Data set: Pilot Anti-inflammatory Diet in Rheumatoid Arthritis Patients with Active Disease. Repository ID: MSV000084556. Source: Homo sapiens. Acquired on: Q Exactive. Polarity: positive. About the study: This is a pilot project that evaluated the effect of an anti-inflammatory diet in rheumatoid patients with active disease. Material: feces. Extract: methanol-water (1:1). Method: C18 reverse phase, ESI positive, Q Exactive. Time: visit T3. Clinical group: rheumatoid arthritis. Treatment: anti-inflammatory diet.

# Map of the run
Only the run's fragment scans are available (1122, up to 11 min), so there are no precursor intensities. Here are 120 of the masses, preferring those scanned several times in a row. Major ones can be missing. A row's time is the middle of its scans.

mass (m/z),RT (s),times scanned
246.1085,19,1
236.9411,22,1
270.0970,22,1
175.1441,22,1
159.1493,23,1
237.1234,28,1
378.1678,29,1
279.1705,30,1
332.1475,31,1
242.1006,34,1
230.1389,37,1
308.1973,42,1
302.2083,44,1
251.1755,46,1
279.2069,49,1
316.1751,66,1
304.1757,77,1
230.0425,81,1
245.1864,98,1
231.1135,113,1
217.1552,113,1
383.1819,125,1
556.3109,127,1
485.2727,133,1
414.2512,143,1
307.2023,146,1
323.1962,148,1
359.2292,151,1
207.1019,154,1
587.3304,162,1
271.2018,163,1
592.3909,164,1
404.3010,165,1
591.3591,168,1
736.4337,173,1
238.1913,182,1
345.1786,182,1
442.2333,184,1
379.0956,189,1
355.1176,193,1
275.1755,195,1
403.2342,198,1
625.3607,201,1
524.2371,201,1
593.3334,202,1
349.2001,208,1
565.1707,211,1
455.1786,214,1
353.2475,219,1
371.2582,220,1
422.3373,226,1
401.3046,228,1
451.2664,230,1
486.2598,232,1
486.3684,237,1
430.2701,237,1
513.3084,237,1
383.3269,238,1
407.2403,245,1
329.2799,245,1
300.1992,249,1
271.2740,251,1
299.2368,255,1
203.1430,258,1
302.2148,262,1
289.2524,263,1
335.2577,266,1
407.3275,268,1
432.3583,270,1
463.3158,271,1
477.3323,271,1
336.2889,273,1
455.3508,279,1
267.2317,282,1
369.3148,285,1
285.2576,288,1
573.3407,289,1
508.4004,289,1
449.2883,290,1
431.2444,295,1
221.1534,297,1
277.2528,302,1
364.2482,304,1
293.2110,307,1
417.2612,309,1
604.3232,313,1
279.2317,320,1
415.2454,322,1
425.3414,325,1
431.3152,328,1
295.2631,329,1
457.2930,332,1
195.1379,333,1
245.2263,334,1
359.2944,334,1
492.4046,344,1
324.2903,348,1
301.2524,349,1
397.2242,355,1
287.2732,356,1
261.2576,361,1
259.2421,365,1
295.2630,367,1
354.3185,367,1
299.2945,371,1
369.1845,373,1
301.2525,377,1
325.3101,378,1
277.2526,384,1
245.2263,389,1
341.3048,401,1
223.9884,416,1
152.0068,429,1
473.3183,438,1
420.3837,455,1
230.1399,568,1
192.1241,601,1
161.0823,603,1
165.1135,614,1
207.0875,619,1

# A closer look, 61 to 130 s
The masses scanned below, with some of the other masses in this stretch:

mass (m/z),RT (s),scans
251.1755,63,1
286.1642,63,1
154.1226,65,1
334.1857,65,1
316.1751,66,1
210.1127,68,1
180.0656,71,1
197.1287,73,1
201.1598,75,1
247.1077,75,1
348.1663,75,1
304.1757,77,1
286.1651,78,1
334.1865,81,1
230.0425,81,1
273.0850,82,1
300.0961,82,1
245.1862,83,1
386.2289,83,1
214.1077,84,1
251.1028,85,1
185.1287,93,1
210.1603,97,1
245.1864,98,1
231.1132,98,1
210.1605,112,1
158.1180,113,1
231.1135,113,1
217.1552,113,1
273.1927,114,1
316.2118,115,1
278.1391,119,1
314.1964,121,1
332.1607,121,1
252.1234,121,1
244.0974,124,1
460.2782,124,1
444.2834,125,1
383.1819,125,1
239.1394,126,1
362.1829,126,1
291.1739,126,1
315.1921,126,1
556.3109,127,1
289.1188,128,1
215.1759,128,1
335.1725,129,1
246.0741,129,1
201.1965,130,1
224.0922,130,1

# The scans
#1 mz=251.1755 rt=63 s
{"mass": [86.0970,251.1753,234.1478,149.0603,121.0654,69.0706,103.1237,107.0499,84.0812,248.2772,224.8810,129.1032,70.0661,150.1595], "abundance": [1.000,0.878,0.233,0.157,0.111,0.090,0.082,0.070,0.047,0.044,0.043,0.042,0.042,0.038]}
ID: C14H23N2O2+; most likely C14H22N2O2 as [M+H]+. No structure assigned.
Annotated peaks:
- 251.1753 = C14H23N2O2+ precursor
- 149.0603 = C9H9O2+
- 129.1032 = C6H13N2O+
- 121.0654 = C8H9O+
- 107.0499 = C7H7O+
- 103.1237 = C5H15N2+
- 86.0970 = C5H12N+
- 84.0812 = C5H10N+
- 70.0661 = C4H8N+
- 69.0706 = C5H9+
Possible structures for C14H22N2O2 [M+H]+ (probability):
- NCCCCCNC(=O)CCc1ccccc1O (in silico) (0.14)
- NCCCCCNC(=O)CCc1ccc(O)cc1 (in silico) (0.07)
- not listed (0.79)

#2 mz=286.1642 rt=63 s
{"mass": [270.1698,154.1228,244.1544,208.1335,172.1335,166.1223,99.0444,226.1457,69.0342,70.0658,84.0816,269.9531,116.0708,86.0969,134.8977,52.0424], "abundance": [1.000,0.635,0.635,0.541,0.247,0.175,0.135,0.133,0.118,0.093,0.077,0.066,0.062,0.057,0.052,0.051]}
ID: Mass differences fit C2H2O to 244.1544, C5H8O4 to 154.1228. Low-mass fragments fit 172.1335 C9H18NO2+, 154.1228 C9H16NO+, 116.0708 C5H10NO2+, 99.0444 C5H7O2+, 86.0969 C5H12N+, 84.0816 C5H10N+, 70.0658 C4H8N+, 69.0342 C4H5O+. Formula candidates: C14H24NO5+ 0.47. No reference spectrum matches.

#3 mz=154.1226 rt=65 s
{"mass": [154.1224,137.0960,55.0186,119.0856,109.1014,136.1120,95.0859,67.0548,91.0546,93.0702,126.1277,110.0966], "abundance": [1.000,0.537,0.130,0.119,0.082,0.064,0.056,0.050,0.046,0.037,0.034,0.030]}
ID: Composition C9H16NO+; not identified further.
Annotated peaks:
- 154.1224 = C9H16NO+ precursor
- 137.0960 = C9H13O+
- 136.1120 = C9H14N+
- 126.1277 = C8H16N+
- 119.0856 = C9H11+
- 110.0966 = C7H12N+
- 109.1014 = C8H13+
- 95.0859 = C7H11+
- 93.0702 = C7H9+
- 91.0546 = C7H7+
- 67.0548 = C5H7+
- 55.0186 = C3H3O+

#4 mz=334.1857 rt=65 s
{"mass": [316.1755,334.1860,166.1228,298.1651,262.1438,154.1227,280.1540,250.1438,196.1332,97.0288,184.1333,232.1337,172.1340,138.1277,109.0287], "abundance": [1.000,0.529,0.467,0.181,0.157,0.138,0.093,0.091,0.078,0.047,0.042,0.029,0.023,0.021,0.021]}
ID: C15H28NO7+; most likely C15H27NO7 as [M+H]+. No structure assigned.
Annotated peaks:
- 334.1860 = C15H28NO7+ precursor
- 316.1755 = C15H26NO6+
- 298.1651 = C15H24NO5+
- 280.1540 = C15H22NO4+
- 262.1438 = C15H20NO3+
- 250.1438 = C14H20NO3+
- 196.1332 = C11H18NO2+
- 184.1333 = C10H18NO2+
- 166.1228 = C10H16NO+
- 154.1227 = C9H16NO+
- 97.0288 = C5H5O2+

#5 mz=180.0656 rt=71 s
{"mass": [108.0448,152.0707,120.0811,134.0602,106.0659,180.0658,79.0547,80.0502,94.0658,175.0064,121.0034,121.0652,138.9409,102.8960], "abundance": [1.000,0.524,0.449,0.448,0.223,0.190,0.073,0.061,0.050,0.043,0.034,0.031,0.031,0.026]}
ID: Composition C9H10NO3+; not identified further.
Annotated peaks:
- 180.0658 = C9H10NO3+ precursor
- 152.0707 = C8H10NO2+
- 134.0602 = C8H8NO+
- 108.0448 = C6H6NO+
- 106.0659 = C7H8N+
- 94.0658 = C6H8N+
- 80.0502 = C5H6N+
- 79.0547 = C6H7+
Possible structures (probability):
- 2-[2-formyl-5-(hydroxymethyl)pyrrol-1-yl]propanoic acid, CC(C(=O)O)n1c(C=O)ccc1CO as [M+H-H2O]+ (in silico) (0.12)
- CC1C(=O)OCc2ccc(C=O)n21 as [M+H]+ (0.08)
- not listed (0.80)

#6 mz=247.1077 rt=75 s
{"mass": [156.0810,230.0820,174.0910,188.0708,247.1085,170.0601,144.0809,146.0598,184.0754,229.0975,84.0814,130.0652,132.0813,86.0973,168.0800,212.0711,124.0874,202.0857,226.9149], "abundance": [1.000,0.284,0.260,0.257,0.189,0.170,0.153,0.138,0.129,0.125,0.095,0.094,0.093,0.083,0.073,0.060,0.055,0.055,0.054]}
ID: C13H15N2O3+; most likely C13H14N2O3 as [M+H]+. No structure assigned.
Annotated peaks:
- 247.1085 = C13H15N2O3+ precursor
- 230.0820 = C13H12NO3+
- 229.0975 = C13H13N2O2+
- 212.0711 = C13H10NO2+
- 188.0708 = C11H10NO2+
- 184.0754 = C12H10NO+
- 174.0910 = C11H12NO+
- 170.0601 = C11H8NO+
- 156.0810 = C11H10N+
- 146.0598 = C9H8NO+
- 144.0809 = C10H10N+
- 132.0813 = C9H10N+
- 130.0652 = C9H8N+
- 84.0814 = C5H10N+
Possible structures for C13H14N2O3 [M+H]+ (probability):
- O=C(O)C1Cc2c([nH]c3ccccc23)C(CO)N1 (0.43)
- 2-amino-5-(1H-indol-3-yl)-4-oxopentanoic acid, NC(CC(=O)Cc1c[nH]c2ccccc12)C(=O)O (0.04)
- not listed (0.53)

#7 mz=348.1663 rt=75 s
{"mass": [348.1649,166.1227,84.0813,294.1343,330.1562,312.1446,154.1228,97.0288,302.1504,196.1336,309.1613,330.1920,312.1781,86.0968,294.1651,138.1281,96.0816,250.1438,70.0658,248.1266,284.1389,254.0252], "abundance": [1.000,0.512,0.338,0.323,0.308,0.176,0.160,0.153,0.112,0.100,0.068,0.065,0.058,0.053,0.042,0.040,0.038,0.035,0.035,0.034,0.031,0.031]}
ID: C15H26NO8+; most likely C15H25NO8 as [M+H]+. No structure assigned.
Annotated peaks:
- 348.1649 = C15H26NO8+ precursor
- 330.1562 = C15H24NO7+
- 312.1446 = C15H22NO6+
- 294.1343 = C15H20NO5+
- 250.1438 = C14H20NO3+
- 196.1336 = C11H18NO2+
- 166.1227 = C10H16NO+
- 154.1228 = C9H16NO+
- 138.1281 = C9H16N+
- 97.0288 = C5H5O2+
- 96.0816 = C6H10N+
- 86.0968 = C5H12N+
- 84.0813 = C5H10N+
- 70.0658 = C4H8N+
Possible structures for C15H25NO8 [M+H]+ (probability):
- O=C(O)CC1(CNC(=O)C2OC(O)C(O)C(O)C2O)CCCCC1 (in silico) (0.14)
- O=C(O)CC1(CNC2OC(C(=O)O)C(O)C(O)C2O)CCCCC1 (in silico) (0.03)
- not listed (0.83)

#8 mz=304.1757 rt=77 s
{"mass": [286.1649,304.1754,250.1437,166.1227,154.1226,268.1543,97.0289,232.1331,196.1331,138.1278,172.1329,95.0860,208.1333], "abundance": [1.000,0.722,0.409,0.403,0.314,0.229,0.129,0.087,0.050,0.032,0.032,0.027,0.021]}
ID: C14H26NO6+; most likely C14H25NO6 as [M+H]+. No structure assigned.
Annotated peaks:
- 304.1754 = C14H26NO6+ precursor
- 286.1649 = C14H24NO5+
- 268.1543 = C14H22NO4+
- 250.1437 = C14H20NO3+
- 232.1331 = C14H18NO2+
- 196.1331 = C11H18NO2+
- 166.1227 = C10H16NO+
- 154.1226 = C9H16NO+
- 97.0289 = C5H5O2+
Possible structures for C14H25NO6 [M+H]+ (probability):
- O=C(O)CC1(CNCC2(O)OCC(O)C2O)CCCCC1 (in silico) (0.14)
- CC(C)CC1CC(=O)N(CC2(O)OCC(O)C(O)C2O)C1 (0.03)
- not listed (0.83)

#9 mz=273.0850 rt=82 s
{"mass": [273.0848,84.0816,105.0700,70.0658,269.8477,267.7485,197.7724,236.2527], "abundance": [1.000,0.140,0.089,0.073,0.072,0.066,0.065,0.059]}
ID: Composition C12H14N2NaO4+; not identified further. This ion alone may not settle the call.
Annotated peaks:
- 273.0848 = C12H14N2NaO4+ precursor
- 105.0700 = C8H9+
- 84.0816 = C5H10N+
- 70.0658 = C4H8N+

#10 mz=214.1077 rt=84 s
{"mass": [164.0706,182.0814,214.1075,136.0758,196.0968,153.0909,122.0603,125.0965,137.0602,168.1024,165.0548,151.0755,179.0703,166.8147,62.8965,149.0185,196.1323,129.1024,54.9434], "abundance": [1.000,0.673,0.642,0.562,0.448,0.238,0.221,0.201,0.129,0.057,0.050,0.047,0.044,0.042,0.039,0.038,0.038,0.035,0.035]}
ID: C10H16NO4+; most likely C10H15NO4 as [M+H]+. No structure assigned.
Annotated peaks:
- 214.1075 = C10H16NO4+ precursor
- 196.0968 = C10H14NO3+
- 182.0814 = C9H12NO3+
- 179.0703 = C10H11O3+
- 168.1024 = C9H14NO2+
- 165.0548 = C9H9O3+
- 164.0706 = C9H10NO2+
- 153.0909 = C9H13O2+
- 151.0755 = C9H11O2+
- 137.0602 = C8H9O2+
- 136.0758 = C8H10NO+
- 125.0965 = C8H13O+
- 122.0603 = C7H8NO+

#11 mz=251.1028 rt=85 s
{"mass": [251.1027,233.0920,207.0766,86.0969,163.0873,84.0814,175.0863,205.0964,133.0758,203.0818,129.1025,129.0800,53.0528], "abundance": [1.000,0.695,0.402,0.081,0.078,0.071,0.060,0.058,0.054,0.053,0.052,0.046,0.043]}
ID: Composition C12H15N2O4+; not identified further.
Annotated peaks:
- 251.1027 = C12H15N2O4+ precursor
- 233.0920 = C12H13N2O3+
- 207.0766 = C10H11N2O3+
- 203.0818 = C11H11N2O2+
- 175.0863 = C10H11N2O+
- 163.0873 = C9H11N2O+
- 133.0758 = C8H9N2+
- 84.0814 = C5H10N+

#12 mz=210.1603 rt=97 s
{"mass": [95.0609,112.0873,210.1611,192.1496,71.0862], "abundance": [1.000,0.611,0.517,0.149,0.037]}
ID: C11H20N3O+; most likely C11H19N3O as [M+H]+. No structure assigned.
Annotated peaks:
- 210.1611 = C11H20N3O+ precursor
- 192.1496 = C11H18N3+
- 112.0873 = C5H10N3+
- 95.0609 = C5H7N2+

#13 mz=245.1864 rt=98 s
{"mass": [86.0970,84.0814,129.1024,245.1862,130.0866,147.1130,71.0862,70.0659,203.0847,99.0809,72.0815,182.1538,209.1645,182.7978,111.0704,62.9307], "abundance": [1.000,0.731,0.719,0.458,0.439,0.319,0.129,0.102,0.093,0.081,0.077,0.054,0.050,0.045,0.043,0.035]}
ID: Level 3: related to the [M+H]+ ion of a known compound, CCCC=CC(=O)NC(CCCCN)C(=O)O, with +H2 (+2.0157 Da). Ion C12H25N2O3+, neutral C12H24N2O3. The scaffold is a hypothesis.
Annotated peaks:
- 245.1862 = C12H25N2O3+ precursor
- 209.1645 = C12H21N2O+
- 182.1538 = C11H20NO+
- 147.1130 = C6H15N2O2+
- 130.0866 = C6H12NO2+
- 129.1024 = C6H13N2O+
- 99.0809 = C6H11O+
- 86.0970 = C5H12N+
- 84.0814 = C5H10N+
- 72.0815 = C4H10N+
- 71.0862 = C5H11+
- 70.0659 = C4H8N+

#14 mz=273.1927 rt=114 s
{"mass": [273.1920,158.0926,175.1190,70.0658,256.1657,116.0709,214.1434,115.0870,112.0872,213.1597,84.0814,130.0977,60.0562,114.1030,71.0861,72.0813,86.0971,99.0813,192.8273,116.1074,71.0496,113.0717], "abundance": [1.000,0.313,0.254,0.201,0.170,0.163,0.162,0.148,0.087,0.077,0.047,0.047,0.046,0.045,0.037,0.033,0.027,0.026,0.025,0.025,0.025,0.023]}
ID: C12H24N4O3, seen as [M+H]+. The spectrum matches Arg-C6:0, CCCCCC(=O)NC(CCCN=C(N)N)C(=O)O (MSI level 2).
Annotated peaks:
- 273.1920 = C12H25N4O3+ precursor
- 256.1657 = C12H22N3O3+
- 214.1434 = C11H20NO3+
- 213.1597 = C11H21N2O2+
- 175.1190 = C6H15N4O2+
- 158.0926 = C6H12N3O2+
- 130.0977 = C5H12N3O+
- 116.1074 = C6H14NO+
- 116.0709 = C5H10NO2+
- 115.0870 = C5H11N2O+
- 114.1030 = C5H12N3+
- 113.0717 = C5H9N2O+
- 112.0872 = C5H10N3+
- 99.0813 = C6H11O+
- 72.0813 = C4H10N+
- 71.0861 = C5H11+
- 71.0496 = C4H7O+
- 70.0658 = C4H8N+

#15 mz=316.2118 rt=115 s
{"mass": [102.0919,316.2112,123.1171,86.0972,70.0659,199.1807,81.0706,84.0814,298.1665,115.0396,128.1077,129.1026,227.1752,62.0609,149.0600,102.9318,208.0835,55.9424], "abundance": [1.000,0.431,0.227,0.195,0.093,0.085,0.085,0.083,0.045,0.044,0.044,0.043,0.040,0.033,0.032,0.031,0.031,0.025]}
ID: C16H30NO5+; most likely C16H29NO5 as [M+H]+. No structure assigned. Class: Fatty Acyls.
Annotated peaks:
- 316.2112 = C16H30NO5+ precursor
- 128.1077 = C7H14NO+
- 123.1171 = C9H15+
- 115.0396 = C5H7O3+
- 102.0919 = C5H12NO+
- 86.0972 = C5H12N+
- 84.0814 = C5H10N+
- 81.0706 = C6H9+
- 70.0659 = C4H8N+
Possible structures for C16H29NO5 [M+H]+ (probability):
- COC(=O)CCC(=O)OCCN1C(C)(C)CC(O)CC1(C)C (0.10)
- CC1(C)CC(OC(=O)CCCC(=O)O)CC(C)(C)N1CCO (in silico) (0.04)
- COC(=O)CCC(=O)OC1CC(C)(C)N(CCO)C(C)(C)C1 (in silico) (0.04)
- not listed (0.82)

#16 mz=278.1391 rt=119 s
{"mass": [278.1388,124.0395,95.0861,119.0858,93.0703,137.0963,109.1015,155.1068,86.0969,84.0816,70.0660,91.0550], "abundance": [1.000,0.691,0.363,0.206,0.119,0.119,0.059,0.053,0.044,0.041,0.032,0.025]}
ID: Composition C15H20NO4+; not identified further.
Annotated peaks:
- 278.1388 = C15H20NO4+ precursor
- 155.1068 = C9H15O2+
- 137.0963 = C9H13O+
- 124.0395 = C6H6NO2+
- 119.0858 = C9H11+
- 109.1015 = C8H13+
- 95.0861 = C7H11+
- 93.0703 = C7H9+
- 86.0969 = C5H12N+
- 84.0816 = C5H10N+
- 70.0660 = C4H8N+

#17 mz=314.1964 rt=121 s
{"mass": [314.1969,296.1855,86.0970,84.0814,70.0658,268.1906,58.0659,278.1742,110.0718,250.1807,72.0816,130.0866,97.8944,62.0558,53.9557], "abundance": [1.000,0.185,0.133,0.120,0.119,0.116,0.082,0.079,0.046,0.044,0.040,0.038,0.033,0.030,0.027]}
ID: Composition C16H28NO5+; not identified further.
Annotated peaks:
- 314.1969 = C16H28NO5+ precursor
- 296.1855 = C16H26NO4+
- 268.1906 = C15H26NO3+
- 250.1807 = C15H24NO2+
- 130.0866 = C6H12NO2+
- 86.0970 = C5H12N+
- 84.0814 = C5H10N+
- 72.0816 = C4H10N+
- 70.0658 = C4H8N+
- 58.0659 = C3H8N+

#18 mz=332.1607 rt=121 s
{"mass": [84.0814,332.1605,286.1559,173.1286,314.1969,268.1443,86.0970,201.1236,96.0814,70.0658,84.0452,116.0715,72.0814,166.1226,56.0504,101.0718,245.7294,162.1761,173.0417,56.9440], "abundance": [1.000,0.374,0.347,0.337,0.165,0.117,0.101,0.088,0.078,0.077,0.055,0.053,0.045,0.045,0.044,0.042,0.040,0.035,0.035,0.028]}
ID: Formula only (level 4): C17H21N3O4, [M+H]+.
Annotated peaks:
- 332.1605 = C17H22N3O4+ precursor
- 286.1559 = C16H20N3O2+
- 268.1443 = C16H18N3O+
- 201.1236 = C9H17N2O3+
- 173.1286 = C8H17N2O2+
- 166.1226 = C10H16NO+
- 116.0715 = C5H10NO2+
- 101.0718 = C4H9N2O+
- 96.0814 = C6H10N+
- 86.0970 = C5H12N+
- 84.0814 = C5H10N+
- 84.0452 = C4H6NO+
- 72.0814 = C4H10N+
- 70.0658 = C4H8N+
- 56.0504 = C3H6N+

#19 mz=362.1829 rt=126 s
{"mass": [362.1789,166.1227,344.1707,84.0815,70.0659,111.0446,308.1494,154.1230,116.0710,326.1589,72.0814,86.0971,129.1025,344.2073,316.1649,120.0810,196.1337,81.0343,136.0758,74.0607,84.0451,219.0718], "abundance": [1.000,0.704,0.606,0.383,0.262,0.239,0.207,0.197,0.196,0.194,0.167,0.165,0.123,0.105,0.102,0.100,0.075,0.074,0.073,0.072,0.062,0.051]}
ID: Low-mass fragments fit 154.1230 C9H16NO+, 136.0758 C8H10NO+, 129.1025 C6H13N2O+, 120.0810 C8H10N+, 116.0710 C5H10NO2+, 111.0446 C6H7O2+, 86.0971 C5H12N+, 84.0815 C5H10N+, 84.0451 C4H6NO+, 81.0343 C5H5O+, 74.0607 C3H8NO+, 72.0814 C4H10N+, 70.0659 C4H8N+. No confident formula. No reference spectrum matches.

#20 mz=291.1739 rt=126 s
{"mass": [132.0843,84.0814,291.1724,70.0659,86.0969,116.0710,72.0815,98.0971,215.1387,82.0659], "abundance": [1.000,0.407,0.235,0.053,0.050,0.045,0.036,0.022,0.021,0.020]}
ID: C13H27N2O3S+; most likely C13H26N2O3S as [M+H]+. No structure assigned.
Annotated peaks:
- 291.1724 = C13H27N2O3S+ precursor
- 132.0843 = C6H14NS+
- 116.0710 = C5H10NO2+
- 86.0969 = C5H12N+
- 84.0814 = C5H10N+
- 70.0659 = C4H8N+

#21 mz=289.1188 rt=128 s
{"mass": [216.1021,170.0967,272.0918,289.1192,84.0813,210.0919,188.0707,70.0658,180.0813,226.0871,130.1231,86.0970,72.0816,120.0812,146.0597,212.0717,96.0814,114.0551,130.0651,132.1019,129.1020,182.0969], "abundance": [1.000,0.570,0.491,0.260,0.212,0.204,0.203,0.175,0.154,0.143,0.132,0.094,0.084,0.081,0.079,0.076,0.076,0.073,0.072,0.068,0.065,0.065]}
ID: C15H17N2O4+; most likely C15H16N2O4 as [M+H]+. No structure assigned.
Annotated peaks:
- 289.1192 = C15H17N2O4+ precursor
- 272.0918 = C15H14NO4+
- 226.0871 = C14H12NO2+
- 216.1021 = C13H14NO2+
- 212.0717 = C13H10NO2+
- 210.0919 = C14H12NO+
- 188.0707 = C11H10NO2+
- 182.0969 = C13H12N+
- 180.0813 = C13H10N+
- 170.0967 = C12H12N+
- 146.0597 = C9H8NO+
- 130.0651 = C9H8N+
- 120.0812 = C8H10N+
- 114.0551 = C5H8NO2+
- 96.0814 = C6H10N+
- 86.0970 = C5H12N+
- 84.0813 = C5H10N+
- 72.0816 = C4H10N+
- 70.0658 = C4H8N+
Possible structures for C15H16N2O4 [M+H]+ (probability):
- O=C(O)CCC1NC(C(=O)O)Cc2c1[nH]c1ccccc21 (0.27)
- not listed (0.73)

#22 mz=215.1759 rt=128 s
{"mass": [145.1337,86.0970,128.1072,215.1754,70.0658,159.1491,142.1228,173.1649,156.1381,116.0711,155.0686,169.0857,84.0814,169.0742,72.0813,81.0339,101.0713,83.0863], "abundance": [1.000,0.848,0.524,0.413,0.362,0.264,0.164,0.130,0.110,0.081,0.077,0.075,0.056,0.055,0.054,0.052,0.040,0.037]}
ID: C11H23N2O2+; most likely C11H22N2O2 as [M+H]+. No structure assigned.
Annotated peaks:
- 215.1754 = C11H23N2O2+ precursor
- 173.1649 = C9H21N2O+
- 159.1491 = C8H19N2O+
- 156.1381 = C9H18NO+
- 145.1337 = C7H17N2O+
- 142.1228 = C8H16NO+
- 128.1072 = C7H14NO+
- 116.0711 = C5H10NO2+
- 86.0970 = C5H12N+
- 84.0814 = C5H10N+
- 81.0339 = C5H5O+
- 72.0813 = C4H10N+
- 70.0658 = C4H8N+
Possible structures for C11H22N2O2 [M+H]+ (probability):
- CCCC(=O)NCCCCCNC(C)=O (in silico) (0.20)
- not listed (0.80)

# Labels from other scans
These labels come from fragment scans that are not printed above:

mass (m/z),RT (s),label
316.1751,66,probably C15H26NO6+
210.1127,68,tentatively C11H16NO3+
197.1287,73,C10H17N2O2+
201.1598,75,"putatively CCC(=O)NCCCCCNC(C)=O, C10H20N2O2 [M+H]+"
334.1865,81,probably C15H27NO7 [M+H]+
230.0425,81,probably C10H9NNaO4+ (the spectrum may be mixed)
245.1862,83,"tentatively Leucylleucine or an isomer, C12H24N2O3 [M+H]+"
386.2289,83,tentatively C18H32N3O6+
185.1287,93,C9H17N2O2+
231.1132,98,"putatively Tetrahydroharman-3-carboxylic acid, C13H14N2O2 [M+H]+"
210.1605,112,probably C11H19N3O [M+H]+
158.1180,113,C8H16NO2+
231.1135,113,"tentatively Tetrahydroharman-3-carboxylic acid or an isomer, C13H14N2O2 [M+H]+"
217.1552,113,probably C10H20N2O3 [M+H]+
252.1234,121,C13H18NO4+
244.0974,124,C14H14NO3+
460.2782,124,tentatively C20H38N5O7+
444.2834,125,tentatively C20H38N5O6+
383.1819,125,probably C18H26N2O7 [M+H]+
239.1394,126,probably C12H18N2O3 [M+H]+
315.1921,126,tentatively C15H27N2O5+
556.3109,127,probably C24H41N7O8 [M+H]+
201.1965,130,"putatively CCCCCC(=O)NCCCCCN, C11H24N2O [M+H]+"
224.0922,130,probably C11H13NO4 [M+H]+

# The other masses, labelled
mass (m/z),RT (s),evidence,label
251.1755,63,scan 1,probably C14H22N2O2 [M+H]+
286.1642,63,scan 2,unknown
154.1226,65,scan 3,C9H16NO+
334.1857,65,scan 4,probably C15H27NO7 [M+H]+
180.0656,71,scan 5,C9H10NO3+
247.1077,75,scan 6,probably C13H14N2O3 [M+H]+
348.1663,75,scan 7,probably C15H25NO8 [M+H]+
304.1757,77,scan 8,probably C14H25NO6 [M+H]+
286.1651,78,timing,probably [M+H-H2O]+ of the molecule that gives 304.1757 (C14H25NO6)
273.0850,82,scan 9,probably C12H14N2NaO4+
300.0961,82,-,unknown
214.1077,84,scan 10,probably C10H15NO4 [M+H]+
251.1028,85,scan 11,C12H15N2O4+
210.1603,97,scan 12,probably C11H19N3O [M+H]+
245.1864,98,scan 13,probably C12H24N2O3 [M+H]+
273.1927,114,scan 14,"putatively Arg-C6:0, C12H24N4O3 [M+H]+"
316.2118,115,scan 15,probably C16H29NO5 [M+H]+
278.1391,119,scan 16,C15H20NO4+
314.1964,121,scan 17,C16H28NO5+
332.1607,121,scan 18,probably C17H21N3O4 [M+H]+
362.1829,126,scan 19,unknown
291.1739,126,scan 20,probably C13H26N2O3S [M+H]+
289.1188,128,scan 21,probably C15H16N2O4 [M+H]+
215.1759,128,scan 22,probably C11H22N2O2 [M+H]+
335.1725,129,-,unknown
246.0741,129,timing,probably [M+Na]+ of the molecule that gives 224.0922 (C11H13NO4)

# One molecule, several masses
- At 77 s, 2 masses probably come from one molecule, C14H25NO6: 304.1757 [M+H]+ and 286.1651 [M+H-H2O]+.
- At 130 s, 2 masses probably come from one molecule, C11H13NO4: 224.0922 [M+H]+ and 246.0741 [M+Na]+.